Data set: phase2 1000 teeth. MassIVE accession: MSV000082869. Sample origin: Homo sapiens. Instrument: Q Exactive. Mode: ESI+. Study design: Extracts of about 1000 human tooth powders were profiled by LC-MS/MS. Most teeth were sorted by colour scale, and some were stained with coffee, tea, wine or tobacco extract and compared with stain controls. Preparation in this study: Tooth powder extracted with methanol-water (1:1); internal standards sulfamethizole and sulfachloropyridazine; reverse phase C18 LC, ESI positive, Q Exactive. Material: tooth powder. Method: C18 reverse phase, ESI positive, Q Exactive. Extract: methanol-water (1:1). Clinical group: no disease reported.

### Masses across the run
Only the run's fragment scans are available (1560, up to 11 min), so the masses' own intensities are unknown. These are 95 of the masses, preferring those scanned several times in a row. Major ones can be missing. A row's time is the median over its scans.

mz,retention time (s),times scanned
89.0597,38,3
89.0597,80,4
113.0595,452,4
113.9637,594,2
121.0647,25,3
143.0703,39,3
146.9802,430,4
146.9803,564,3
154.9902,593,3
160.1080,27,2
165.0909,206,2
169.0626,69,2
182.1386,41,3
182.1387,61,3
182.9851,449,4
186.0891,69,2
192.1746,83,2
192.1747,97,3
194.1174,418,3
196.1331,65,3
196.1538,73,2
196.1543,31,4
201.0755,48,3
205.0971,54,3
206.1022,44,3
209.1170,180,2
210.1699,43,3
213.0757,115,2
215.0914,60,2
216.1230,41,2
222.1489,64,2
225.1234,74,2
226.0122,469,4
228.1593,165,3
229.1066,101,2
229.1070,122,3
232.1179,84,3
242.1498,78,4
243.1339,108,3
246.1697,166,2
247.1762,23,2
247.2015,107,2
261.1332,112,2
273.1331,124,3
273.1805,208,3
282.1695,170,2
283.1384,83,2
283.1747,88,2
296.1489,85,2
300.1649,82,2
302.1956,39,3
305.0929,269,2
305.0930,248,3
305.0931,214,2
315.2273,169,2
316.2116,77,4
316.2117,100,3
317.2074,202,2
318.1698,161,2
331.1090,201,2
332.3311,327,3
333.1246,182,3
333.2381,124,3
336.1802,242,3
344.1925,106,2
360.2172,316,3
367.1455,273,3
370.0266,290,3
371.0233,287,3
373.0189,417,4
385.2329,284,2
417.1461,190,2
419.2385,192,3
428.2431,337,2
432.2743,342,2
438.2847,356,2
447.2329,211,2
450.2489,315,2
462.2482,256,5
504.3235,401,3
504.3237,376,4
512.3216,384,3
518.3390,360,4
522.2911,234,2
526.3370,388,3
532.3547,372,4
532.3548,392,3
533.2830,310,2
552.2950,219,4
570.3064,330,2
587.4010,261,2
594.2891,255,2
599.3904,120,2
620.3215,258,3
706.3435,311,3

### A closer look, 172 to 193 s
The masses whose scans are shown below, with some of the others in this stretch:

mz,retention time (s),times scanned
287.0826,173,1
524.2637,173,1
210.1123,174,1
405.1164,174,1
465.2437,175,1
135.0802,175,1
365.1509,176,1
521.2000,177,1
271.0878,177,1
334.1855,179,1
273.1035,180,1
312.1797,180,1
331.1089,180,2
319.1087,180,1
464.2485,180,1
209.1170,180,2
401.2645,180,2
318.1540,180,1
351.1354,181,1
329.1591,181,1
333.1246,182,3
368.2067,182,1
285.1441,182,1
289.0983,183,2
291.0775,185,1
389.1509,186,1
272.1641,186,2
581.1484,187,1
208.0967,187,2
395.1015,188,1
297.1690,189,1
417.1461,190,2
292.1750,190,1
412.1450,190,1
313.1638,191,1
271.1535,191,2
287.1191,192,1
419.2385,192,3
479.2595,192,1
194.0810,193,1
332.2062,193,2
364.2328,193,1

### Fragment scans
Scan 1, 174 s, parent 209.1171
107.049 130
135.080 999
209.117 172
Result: The ion is C12H17O3+. (p = 0.99).
Annotated peaks:
- 209.117 C12H17O3+ (precursor)
- 135.080 C9H11O+ (C3H6O2 lost)
- 107.049 C7H7O+

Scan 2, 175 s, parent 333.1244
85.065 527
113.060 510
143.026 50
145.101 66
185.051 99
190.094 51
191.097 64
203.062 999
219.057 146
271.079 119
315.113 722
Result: Ion C18H22O4P+, likely [M+H]+ of C18H21O4P; structure open. (p = 0.89). Likely class: Benzene and substituted derivatives.
Annotated peaks:
- 315.113 C18H20O3P+ (H2O lost)
- 145.101 C11H13+
- 85.065 C5H9O+

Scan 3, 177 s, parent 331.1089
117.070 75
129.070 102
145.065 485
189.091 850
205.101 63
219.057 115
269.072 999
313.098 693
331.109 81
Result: Tentative composition C17H16FN2O4+. This scan alone may not settle the call. (p = 0.72).
Annotated peaks:
- 331.109 C17H16FN2O4+ (precursor)
- 313.098 C17H14FN2O3+ (H2O lost)
- 269.072 C15H10FN2O2+ (C2H6O2 lost)
- 219.057 C11H8FN2O2+
- 205.101 C16H13+
- 189.091 C12H13O2+
- 145.065 C10H9O+
- 129.070 C10H9+
- 117.070 C9H9+

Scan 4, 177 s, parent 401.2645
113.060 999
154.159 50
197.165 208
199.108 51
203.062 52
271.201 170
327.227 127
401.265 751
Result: Ion C20H37N2O6+, likely [M+H]+ of C20H36N2O6; structure open. (p = 0.97).
Annotated peaks:
- 401.265 C20H37N2O6+ (precursor)
- 327.227 C17H31N2O4+ (C3H6O2 lost)
- 271.201 C14H27N2O3+
- 199.108 C9H15N2O3+
- 197.165 C11H21N2O+
- 154.159 C10H20N+
- 113.060 C6H9O2+

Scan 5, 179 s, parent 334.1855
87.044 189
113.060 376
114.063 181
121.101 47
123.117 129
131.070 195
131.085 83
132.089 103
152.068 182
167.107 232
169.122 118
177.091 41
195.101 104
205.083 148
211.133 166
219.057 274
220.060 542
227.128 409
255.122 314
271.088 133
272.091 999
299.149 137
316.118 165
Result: The ion is C15H28NO7+. This scan alone may not settle the call.

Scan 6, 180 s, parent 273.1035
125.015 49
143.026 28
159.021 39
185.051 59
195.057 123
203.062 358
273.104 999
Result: Mass differences fit C6H6 to 195.057. Ranked ion formulas (unconfirmed): C16H18O2P+ 0.73; C17H18ClO+ 0.25. If C16H18O2P+: assigned ions: 195.057 C10H12O2P+, 143.026 C6H8O2P+.

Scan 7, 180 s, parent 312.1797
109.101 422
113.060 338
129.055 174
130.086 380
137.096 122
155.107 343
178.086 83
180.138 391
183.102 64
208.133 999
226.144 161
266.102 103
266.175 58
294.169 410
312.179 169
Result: The ion is C16H26NO5+. (p = 0.94). Likely class: Carboxylic acids and derivatives.
Annotated peaks:
- 312.179 C16H26NO5+ (precursor)
- 294.169 C16H24NO4+ (H2O lost)
- 266.175 C15H24NO3+ (CH2O2 lost)
- 226.144 C12H20NO3+ (C4H6O2 lost)
- 208.133 C12H18NO2+
- 183.102 C10H15O3+
- 180.138 C11H18NO+
- 178.086 C10H12NO2+
- 155.107 C9H15O2+
- 137.096 C9H13O+
- 130.086 C6H12NO2+
- 129.055 C6H9O3+
- 113.060 C6H9O2+
- 109.101 C8H13+

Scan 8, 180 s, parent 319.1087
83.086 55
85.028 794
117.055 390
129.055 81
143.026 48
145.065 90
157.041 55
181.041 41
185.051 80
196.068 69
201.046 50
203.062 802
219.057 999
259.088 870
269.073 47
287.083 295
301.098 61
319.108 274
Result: Tentative composition C16H16FN2O4+. (p = 0.50).
Annotated peaks:
- 319.108 C16H16FN2O4+ (precursor)
- 301.098 C16H14FN2O3+ (H2O lost)
- 287.083 C15H12FN2O3+ (CH4O lost)
- 269.073 C15H10FN2O2+
- 259.088 C14H12FN2O2+ (C2H4O2 lost)
- 219.057 C11H8FN2O2+
- 203.062 C11H8FN2O+
- 201.046 C11H6FN2O+
- 185.051 C11H6FN2+
- 181.041 C8H6FN2O2+
- 157.041 C6H6FN2O2+
- 145.065 C10H9O+
- 143.026 C5H4FN2O2+
- 129.055 C6H9O3+
- 117.055 C5H9O3+
- 85.028 C4H5O2+
- 83.086 C6H11+

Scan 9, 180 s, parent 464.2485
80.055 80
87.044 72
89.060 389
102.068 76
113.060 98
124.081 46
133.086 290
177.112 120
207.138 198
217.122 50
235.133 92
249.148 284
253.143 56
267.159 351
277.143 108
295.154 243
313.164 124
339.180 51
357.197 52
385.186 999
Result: Ion C21H38NO10+, likely [M+NH4]+ of C21H34O10; structure open. (p = 0.96).
Annotated peaks:
- 385.186 C19H29O8+
- 339.180 C18H27O6+
- 313.164 C16H25O6+
- 267.159 C15H23O4+
- 253.143 C14H21O4+
- 249.148 C15H21O3+
- 235.133 C14H19O3+
- 217.122 C14H17O2+
- 207.138 C13H19O2+
- 177.112 C8H17O4+
- 133.086 C6H13O3+
- 113.060 C6H9O2+
- 89.060 C4H9O2+
- 87.044 C4H7O2+

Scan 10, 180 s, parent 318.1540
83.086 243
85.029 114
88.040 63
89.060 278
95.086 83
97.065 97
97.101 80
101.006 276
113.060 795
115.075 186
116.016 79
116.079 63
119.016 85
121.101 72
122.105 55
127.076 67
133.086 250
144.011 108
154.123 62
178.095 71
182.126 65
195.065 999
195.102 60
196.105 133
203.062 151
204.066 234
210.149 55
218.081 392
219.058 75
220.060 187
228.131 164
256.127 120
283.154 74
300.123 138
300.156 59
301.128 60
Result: The ion is C14H24NO7+. This scan alone may not settle the call. (p = 0.93).
Annotated peaks:
- 220.060 C11H10NO4+
- 218.081 C12H12NO3+
- 210.149 C12H20NO2+
- 204.066 C11H10NO3+
- 195.102 C11H15O3+
- 154.123 C9H16NO+
- 133.086 C6H13O3+
- 127.076 C7H11O2+
- 121.101 C9H13+
- 115.075 C6H11O2+
- 113.060 C6H9O2+
- 97.101 C7H13+
- 97.065 C6H9O+
- 95.086 C7H11+
- 89.060 C4H9O2+
- 85.029 C4H5O2+
- 83.086 C6H11+

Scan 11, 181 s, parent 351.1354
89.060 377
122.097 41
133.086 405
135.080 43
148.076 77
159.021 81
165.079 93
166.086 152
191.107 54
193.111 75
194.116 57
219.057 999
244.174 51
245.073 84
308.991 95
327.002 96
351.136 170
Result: Small ions: 133.086 C6H13O3+, 89.060 C4H9O2+. Possible markers: 133.086 (polyethylene glycol unit), 89.060 (polyethylene glycol unit).

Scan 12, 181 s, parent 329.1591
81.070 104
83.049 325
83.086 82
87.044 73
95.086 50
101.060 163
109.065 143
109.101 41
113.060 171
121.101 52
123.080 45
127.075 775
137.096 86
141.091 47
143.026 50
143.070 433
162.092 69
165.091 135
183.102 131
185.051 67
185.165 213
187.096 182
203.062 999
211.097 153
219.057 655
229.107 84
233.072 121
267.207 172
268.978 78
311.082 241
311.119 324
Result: Mass differences fit C6H10O4 to 183.102. Small ions: 143.070 C7H11O3+, 137.096 C9H13O+, 127.075 C7H11O2+, 121.101 C9H13+, 113.060 C6H9O2+, 109.065 C7H9O+, 101.060 C5H9O2+, 95.086 C7H11+, 87.044 C4H7O2+, 83.086 C6H11+, 83.049 C5H7O+, 81.070 C6H9+.

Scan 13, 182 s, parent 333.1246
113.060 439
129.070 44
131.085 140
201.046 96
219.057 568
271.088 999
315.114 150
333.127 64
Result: Ion C18H22O4P+, likely [M+H]+ of C18H21O4P; structure open. This scan alone may not settle the call. (p = 0.80).
Annotated peaks:
- 333.127 C18H22O4P+ (precursor)
- 315.114 C18H20O3P+ (H2O lost)
- 131.085 C10H11+
- 129.070 C10H9+

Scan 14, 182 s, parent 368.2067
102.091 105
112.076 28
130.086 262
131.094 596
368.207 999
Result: Tentative composition C19H30NO6+. This scan alone may not settle the call. (p = 0.80).
Annotated peaks:
- 368.207 C19H30NO6+ (precursor)
- 130.086 C6H12NO2+
- 112.076 C6H10NO+
- 102.091 C5H12NO+

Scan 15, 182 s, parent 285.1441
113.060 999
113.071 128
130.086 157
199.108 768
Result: Tentatively C=C(C)C(=O)OCCNC(=O)NCCOC(=O)C(=C)C (C13H20N2O5, [M+H]+). (p = 0.50).
Possible structures for C13H20N2O5 [M+H]+ (probability):
- C=C(C)C(=O)OCCNC(=O)NCCOC(=O)C(=C)C 0.50
- not listed 0.50
Annotated peaks:
- 199.108 C9H15N2O3+ (C4H6O2 lost)
- 130.086 C6H12NO2+
- 113.071 C5H9N2O+
- 113.060 C6H9O2+

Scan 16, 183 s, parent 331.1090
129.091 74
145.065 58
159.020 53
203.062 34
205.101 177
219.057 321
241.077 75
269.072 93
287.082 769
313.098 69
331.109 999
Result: Ion C17H16FN2O4+, likely [M+H]+ of C17H15FN2O4; structure open. (p = 0.74).
Annotated peaks:
- 331.109 C17H16FN2O4+ (precursor)
- 313.098 C17H14FN2O3+ (H2O lost)
- 287.082 C15H12FN2O3+ (C2H4O lost)
- 269.072 C15H10FN2O2+ (C2H6O2 lost)
- 241.077 C14H10FN2O+ (C3H6O3 lost)
- 219.057 C11H8FN2O2+
- 205.101 C16H13+
- 203.062 C11H8FN2O+
- 159.020 C5H4FN2O3+
- 145.065 C10H9O+

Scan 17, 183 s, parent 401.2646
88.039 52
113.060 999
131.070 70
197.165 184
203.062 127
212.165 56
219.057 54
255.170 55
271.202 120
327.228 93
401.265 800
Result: Ion C20H37N2O6+, likely [M+H]+ of C20H36N2O6; structure open. (p = 0.94).
Annotated peaks:
- 401.265 C20H37N2O6+ (precursor)
- 327.228 C17H31N2O4+ (C3H6O2 lost)
- 271.202 C14H27N2O3+
- 255.170 C13H23N2O3+
- 212.165 C12H22NO2+
- 197.165 C11H21N2O+
- 131.070 C6H11O3+
- 113.060 C6H9O2+
- 88.039 C3H6NO2+

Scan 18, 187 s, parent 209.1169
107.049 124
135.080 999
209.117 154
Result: The ion is C12H17O3+. (p = 0.99).
Annotated peaks:
- 209.117 C12H17O3+ (precursor)
- 135.080 C9H11O+ (C3H6O2 lost)
- 107.049 C7H7O+

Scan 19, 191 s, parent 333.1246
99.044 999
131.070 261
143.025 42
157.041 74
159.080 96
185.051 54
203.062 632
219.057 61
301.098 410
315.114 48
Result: Level 4: C18H21O4P | [M+H]+.
Annotated peaks:
- 315.114 C18H20O3P+ (H2O lost)
- 301.098 C17H18O3P+ (CH4O lost)
- 159.080 C11H11O+

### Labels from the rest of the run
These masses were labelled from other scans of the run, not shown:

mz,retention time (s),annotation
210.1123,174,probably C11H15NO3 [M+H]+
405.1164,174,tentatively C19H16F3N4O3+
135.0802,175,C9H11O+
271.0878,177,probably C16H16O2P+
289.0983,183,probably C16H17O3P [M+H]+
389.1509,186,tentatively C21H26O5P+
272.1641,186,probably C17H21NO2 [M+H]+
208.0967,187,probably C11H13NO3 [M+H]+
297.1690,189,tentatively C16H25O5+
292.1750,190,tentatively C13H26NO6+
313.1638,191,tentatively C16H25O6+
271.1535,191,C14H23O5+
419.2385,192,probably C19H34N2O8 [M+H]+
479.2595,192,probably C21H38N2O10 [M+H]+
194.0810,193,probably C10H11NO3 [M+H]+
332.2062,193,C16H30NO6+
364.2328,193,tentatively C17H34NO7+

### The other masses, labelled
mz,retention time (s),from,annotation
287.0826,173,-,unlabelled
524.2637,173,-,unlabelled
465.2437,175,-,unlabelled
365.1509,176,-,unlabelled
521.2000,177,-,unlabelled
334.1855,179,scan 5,probably C15H28NO7+
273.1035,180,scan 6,unlabelled
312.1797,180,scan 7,C16H26NO5+
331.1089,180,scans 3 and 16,probably C17H15FN2O4 [M+H]+
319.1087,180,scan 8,tentatively C16H16FN2O4+
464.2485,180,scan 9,probably C21H34O10 [M+NH4]+
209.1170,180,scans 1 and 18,C12H17O3+
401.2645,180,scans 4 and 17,probably C20H36N2O6 [M+H]+
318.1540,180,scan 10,probably C14H24NO7+
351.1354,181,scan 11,unlabelled
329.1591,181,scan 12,unlabelled
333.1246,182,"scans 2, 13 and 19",probably C18H21O4P [M+H]+
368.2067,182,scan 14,tentatively C19H30NO6+
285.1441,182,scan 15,"tentatively C=C(C)C(=O)OCCNC(=O)NCCOC(=O)C(=C)C, C13H20N2O5 [M+H]+"
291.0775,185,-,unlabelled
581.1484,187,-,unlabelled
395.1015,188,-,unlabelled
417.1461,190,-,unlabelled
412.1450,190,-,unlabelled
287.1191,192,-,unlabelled